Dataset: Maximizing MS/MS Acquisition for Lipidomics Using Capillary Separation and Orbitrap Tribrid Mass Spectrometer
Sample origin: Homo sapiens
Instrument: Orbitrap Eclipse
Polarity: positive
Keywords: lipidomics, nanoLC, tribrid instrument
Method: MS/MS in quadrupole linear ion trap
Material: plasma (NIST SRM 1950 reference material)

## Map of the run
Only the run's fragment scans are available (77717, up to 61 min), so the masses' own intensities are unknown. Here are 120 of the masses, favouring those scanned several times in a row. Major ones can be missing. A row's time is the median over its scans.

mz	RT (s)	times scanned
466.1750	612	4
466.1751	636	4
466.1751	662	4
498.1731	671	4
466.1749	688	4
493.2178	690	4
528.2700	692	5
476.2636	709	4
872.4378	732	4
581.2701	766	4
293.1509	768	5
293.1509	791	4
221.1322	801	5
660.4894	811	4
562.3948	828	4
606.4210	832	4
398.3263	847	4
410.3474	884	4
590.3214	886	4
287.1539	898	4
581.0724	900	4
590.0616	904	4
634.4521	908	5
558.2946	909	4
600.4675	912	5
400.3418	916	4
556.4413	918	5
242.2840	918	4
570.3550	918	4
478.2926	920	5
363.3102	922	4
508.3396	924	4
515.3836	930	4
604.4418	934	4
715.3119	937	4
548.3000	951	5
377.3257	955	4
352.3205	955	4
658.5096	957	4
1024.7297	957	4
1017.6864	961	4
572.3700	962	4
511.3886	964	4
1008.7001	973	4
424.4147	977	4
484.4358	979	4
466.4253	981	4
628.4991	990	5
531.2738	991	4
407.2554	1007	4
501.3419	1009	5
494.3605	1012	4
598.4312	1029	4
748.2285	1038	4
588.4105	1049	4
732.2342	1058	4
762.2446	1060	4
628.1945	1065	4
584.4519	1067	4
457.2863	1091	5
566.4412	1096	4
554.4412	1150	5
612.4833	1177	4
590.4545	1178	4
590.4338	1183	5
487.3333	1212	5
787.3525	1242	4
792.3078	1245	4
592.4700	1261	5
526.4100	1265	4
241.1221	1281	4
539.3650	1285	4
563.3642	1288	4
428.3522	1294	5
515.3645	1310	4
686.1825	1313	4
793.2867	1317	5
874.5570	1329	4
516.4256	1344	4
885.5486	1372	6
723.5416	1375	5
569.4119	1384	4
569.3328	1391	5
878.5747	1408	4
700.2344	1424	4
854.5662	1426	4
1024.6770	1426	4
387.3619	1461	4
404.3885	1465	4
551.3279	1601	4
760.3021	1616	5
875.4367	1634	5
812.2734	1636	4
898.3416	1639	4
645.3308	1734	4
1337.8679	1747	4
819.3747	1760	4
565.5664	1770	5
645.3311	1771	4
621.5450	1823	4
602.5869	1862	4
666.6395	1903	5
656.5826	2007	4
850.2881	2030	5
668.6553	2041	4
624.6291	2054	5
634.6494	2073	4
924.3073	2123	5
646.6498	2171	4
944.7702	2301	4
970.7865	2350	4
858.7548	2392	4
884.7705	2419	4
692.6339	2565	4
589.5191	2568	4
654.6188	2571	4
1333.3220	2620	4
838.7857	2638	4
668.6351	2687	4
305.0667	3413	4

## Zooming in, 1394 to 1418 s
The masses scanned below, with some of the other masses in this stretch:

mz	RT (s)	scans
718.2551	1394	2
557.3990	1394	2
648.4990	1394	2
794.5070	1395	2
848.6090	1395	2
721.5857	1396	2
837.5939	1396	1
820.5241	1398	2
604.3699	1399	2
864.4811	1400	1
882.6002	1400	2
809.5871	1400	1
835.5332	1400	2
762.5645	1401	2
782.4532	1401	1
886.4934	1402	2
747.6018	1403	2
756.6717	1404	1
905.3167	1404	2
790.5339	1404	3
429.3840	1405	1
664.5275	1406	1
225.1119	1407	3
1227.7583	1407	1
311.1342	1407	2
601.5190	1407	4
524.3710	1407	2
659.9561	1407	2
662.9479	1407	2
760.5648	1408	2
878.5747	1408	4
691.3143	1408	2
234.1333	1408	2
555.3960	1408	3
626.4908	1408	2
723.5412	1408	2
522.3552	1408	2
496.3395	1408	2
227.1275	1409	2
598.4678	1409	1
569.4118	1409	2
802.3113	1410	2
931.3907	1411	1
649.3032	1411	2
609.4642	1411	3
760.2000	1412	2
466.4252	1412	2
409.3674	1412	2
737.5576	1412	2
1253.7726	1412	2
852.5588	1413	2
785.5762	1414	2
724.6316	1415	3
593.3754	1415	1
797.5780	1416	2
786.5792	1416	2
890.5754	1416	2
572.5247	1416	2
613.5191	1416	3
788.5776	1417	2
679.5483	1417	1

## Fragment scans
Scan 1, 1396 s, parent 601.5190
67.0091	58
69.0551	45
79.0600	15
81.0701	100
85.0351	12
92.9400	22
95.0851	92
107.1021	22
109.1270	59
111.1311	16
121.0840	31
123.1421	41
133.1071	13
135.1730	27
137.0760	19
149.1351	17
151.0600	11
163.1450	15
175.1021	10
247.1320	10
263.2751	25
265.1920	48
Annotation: Assigned ions: 247.1320 C15H19O3+, 95.0851 C7H11+, 81.0701 C6H9+. Ion formula probably C39H69O4+.

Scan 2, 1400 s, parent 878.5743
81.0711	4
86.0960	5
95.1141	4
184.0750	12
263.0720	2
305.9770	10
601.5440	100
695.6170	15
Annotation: Probably PI 36:3, C45H81O13P, as [M+NH4]+. A better scan would help confirm this. (p = 0.75)

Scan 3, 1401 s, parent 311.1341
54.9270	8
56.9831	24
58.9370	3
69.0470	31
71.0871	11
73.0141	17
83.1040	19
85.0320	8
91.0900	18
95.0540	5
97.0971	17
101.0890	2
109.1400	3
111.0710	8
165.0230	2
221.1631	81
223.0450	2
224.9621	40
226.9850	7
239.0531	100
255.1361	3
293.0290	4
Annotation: Reads as siloxane background ion. A better scan would help confirm this. (p = 0.93)

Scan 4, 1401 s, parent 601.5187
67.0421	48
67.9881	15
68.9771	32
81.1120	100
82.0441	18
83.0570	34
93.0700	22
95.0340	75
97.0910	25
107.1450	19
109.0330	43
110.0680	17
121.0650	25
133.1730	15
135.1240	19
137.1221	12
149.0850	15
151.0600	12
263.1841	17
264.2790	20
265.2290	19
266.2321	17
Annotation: Ion formula probably C39H69O4+. A better scan would help confirm this. Some main peaks are unassigned, so the spectrum may be mixed.

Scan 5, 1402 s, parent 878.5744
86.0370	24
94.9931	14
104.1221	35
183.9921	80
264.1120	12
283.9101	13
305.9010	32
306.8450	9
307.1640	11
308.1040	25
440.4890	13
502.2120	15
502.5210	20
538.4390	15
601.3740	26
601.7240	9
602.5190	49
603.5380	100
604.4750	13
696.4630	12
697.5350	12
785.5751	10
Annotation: Ion formula probably C45H85NO13P+. A better scan would help confirm this.

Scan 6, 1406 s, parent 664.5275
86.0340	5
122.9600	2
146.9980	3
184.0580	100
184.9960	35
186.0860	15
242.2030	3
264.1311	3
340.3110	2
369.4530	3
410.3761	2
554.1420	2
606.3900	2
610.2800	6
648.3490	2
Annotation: Ion formula C36H75NO7P+; adduct and structure open. A better scan would help confirm this.

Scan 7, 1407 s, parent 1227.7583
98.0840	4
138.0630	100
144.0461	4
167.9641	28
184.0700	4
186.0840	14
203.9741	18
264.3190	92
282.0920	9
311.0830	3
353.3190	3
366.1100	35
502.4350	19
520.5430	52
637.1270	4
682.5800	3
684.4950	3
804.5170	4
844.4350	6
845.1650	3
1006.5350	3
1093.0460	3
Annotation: Likely formula C60H110N2O23 ([M+H]+, ion C60H111N2O23+). A better scan would help confirm this. (p = 0.75).
Ranked candidates for C60H110N2O23 [M+H]+:
Gb4Cer d18:1/16:0, CCCCCCCCCCCCCC=CC(O)C(COC1OC(CO)C(OC2OC(CO)C(OC3OC(CO)C(O)C(OC4OC(CO)C(O)C(O)C4NC(C)=O)C3O)C(O)C2O)C(O)C1O)NC(=O)CCCCCCCCCCCCCCC 28%
iGb4Cer d18:1/16:0, CCCCCCCCCCCCCC=CC(O)C(COC1OC(CO)C(OC2OC(CO)C(O)C(OC3OC(CO)C(O)C(OC4OC(CO)C(O)C(O)C4NC(C)=O)C3O)C2O)C(O)C1O)NC(=O)CCCCCCCCCCCCCCC 5%
iGb4Cer d18:0/16:1, CCCCCCC=CCCCCCCCC(=O)NC(COC1OC(CO)C(OC2OC(CO)C(O)C(OC3OC(CO)C(O)C(OC4OC(CO)C(O)C(O)C4NC(C)=O)C3O)C2O)C(O)C1O)C(O)CCCCCCCCCCCCCCC 3%
other 64%

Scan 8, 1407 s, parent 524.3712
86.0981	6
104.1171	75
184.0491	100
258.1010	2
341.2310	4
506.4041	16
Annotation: Ion formula C26H55NO7P+; adduct and structure open. (p = 0.96) Class: Glycerophospholipids. A better scan would help confirm this.

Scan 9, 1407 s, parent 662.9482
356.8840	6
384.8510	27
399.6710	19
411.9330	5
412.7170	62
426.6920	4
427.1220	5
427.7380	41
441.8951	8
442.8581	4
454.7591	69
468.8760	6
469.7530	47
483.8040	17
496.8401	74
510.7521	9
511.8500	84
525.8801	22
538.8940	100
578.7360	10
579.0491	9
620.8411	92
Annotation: Reads as inorganic or metal-containing ion. (p = 0.65)

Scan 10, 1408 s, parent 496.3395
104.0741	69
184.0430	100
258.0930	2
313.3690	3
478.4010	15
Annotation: Ion formula probably C24H51NO7P+. (p = 0.59) Class: Glycerophospholipids.

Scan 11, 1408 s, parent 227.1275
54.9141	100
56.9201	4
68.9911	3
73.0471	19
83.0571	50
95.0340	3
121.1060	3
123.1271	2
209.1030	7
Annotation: Ion formula C12H19O4+; adduct and structure open. A better scan would help confirm this. Some main peaks are unassigned, so the spectrum may be mixed.

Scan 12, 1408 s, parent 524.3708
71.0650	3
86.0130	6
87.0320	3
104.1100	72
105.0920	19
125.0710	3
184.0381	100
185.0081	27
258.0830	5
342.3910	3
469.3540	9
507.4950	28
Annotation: Ion formula probably C26H55NO7P+.

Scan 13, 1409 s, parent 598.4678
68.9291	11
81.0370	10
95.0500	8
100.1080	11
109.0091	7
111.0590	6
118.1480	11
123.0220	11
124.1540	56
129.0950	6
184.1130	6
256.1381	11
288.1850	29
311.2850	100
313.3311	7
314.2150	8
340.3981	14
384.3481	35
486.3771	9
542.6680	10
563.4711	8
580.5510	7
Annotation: Assigned ions: 486.3771 C27H52NO6+, 256.1381 C9H22NO7+. Ion formula probably C34H64NO7+. Some main peaks are unassigned, so the spectrum may be mixed.

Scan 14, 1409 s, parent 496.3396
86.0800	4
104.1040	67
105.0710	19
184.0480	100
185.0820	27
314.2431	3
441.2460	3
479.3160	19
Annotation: Ion formula C24H51NO7P+; adduct and structure open. (p = 0.97) Class: Glycerophospholipids. A better scan would help confirm this.

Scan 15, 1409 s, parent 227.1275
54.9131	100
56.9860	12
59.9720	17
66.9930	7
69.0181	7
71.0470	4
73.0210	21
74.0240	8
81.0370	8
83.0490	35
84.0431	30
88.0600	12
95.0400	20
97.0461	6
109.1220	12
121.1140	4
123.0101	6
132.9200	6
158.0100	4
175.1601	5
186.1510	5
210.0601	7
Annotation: Ion formula C12H19O4+; adduct and structure open. A better scan would help confirm this. Some main peaks are unassigned, so the spectrum may be mixed.

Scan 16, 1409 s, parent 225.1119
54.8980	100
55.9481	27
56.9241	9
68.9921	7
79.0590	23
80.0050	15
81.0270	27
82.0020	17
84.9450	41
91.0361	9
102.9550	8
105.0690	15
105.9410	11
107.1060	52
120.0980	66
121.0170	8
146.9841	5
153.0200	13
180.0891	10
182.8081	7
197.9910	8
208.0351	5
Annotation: Ion formula C12H17O4+; adduct and structure open. A better scan would help confirm this. Some main peaks are unassigned, so the spectrum may be mixed.

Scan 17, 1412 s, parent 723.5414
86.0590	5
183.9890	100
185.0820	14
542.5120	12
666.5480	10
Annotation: Probably SM 34:2;O2, C39H77N2O6P, as [M+Na]+. A better scan would help confirm this. (p = 0.87)

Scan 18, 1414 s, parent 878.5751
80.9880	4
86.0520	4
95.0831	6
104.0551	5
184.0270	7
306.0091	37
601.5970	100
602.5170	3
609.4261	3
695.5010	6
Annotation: Ion formula probably C45H85NO13P+.

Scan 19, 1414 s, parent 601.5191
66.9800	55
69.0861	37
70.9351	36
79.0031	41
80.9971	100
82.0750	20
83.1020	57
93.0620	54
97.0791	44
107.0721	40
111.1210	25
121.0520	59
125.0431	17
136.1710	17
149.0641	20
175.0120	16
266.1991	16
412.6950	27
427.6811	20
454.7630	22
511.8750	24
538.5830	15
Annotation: Ion formula C39H69O4+; adduct and structure open. A better scan would help confirm this. Some main peaks are unassigned, so the spectrum may be mixed.

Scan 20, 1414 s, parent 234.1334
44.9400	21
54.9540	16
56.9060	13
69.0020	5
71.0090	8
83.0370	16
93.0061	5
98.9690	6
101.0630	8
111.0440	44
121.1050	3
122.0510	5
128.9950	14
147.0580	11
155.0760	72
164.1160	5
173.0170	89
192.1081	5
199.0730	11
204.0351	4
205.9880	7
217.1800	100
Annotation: Ion formula probably C10H20NO5+. A better scan would help confirm this. Some main peaks are unassigned, so the spectrum may be mixed.

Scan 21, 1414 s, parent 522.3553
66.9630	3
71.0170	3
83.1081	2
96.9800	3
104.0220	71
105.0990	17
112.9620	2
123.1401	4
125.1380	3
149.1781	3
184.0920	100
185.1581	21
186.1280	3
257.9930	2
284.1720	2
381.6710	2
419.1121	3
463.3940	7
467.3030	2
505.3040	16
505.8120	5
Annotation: Ion formula C26H53NO7P+; adduct and structure open. A better scan would help confirm this. Some main peaks are unassigned, so the spectrum may be mixed.

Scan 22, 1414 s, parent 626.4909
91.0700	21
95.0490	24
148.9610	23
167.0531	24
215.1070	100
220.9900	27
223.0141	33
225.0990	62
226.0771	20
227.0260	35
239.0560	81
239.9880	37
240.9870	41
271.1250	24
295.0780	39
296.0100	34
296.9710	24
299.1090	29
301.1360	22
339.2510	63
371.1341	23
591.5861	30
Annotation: No annotation.

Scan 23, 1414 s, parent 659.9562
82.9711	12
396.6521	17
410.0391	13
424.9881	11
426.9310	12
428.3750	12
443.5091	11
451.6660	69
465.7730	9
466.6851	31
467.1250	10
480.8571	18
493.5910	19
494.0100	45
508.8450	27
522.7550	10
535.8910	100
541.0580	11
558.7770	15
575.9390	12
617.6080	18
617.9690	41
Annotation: Reads as inorganic or metal-containing ion. (p = 0.65)

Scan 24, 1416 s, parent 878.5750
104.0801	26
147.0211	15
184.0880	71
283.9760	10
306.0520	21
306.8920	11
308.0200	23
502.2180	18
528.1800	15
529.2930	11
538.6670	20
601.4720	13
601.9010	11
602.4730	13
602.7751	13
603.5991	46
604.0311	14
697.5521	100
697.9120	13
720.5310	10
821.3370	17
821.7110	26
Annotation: Fragment formulas: 720.5310 C42H75NO6P+, 697.5521 C41H78O6P+, 306.0520 C14H13NO5P+, 147.0211 C5H8O3P+. Ion formula probably C45H85NO13P+. (p = 0.54)

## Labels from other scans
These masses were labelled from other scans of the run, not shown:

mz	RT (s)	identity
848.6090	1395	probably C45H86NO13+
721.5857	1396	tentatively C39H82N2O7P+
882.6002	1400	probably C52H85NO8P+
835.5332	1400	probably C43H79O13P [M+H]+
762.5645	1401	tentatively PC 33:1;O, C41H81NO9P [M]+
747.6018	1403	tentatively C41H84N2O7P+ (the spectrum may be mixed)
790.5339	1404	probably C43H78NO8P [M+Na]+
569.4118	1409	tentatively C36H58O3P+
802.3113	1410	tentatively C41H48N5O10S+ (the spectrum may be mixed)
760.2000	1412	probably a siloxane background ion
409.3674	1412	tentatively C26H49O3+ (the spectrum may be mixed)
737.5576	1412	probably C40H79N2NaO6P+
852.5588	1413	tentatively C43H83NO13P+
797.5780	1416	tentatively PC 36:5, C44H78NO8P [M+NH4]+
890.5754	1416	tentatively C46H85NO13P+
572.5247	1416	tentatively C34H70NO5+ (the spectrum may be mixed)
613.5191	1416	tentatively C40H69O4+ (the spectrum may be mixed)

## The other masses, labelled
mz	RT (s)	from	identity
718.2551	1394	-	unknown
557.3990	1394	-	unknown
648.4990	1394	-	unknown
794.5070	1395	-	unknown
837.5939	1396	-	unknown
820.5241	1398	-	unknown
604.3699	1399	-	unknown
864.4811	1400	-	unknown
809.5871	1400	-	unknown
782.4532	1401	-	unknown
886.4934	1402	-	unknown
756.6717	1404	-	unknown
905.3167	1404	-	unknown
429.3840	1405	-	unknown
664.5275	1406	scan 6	probably C36H75NO7P+
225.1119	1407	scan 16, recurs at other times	probably C12H17O4+ (the spectrum may be mixed) (perhaps background, or a peak's tail)
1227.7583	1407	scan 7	probably C60H110N2O23 [M+H]+
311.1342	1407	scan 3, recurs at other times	probably a siloxane background ion (perhaps background, or a peak's tail)
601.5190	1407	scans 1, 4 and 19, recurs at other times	tentatively C39H69O4+ (perhaps background, or a peak's tail)
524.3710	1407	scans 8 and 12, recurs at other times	probably C26H55NO7P+ (perhaps background, or a peak's tail)
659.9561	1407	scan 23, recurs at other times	probably an inorganic or metal-containing ion (perhaps background, or a peak's tail)
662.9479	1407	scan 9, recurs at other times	probably an inorganic or metal-containing ion (perhaps background, or a peak's tail)
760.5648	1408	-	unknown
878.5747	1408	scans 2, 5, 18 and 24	likely PI 36:3, C45H81O13P [M+NH4]+
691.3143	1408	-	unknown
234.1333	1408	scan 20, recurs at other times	tentatively C10H20NO5+ (the spectrum may be mixed) (perhaps background, or a peak's tail)
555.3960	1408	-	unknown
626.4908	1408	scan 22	unknown
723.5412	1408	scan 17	likely SM 34:2;O2, C39H77N2O6P [M+Na]+
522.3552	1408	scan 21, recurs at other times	probably C26H53NO7P+ (the spectrum may be mixed) (perhaps background, or a peak's tail)
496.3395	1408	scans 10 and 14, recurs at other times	tentatively C24H51NO7P+ (perhaps background, or a peak's tail)
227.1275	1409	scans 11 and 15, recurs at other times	probably C12H19O4+ (the spectrum may be mixed) (perhaps background, or a peak's tail)
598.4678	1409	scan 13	tentatively C34H64NO7+ (the spectrum may be mixed)
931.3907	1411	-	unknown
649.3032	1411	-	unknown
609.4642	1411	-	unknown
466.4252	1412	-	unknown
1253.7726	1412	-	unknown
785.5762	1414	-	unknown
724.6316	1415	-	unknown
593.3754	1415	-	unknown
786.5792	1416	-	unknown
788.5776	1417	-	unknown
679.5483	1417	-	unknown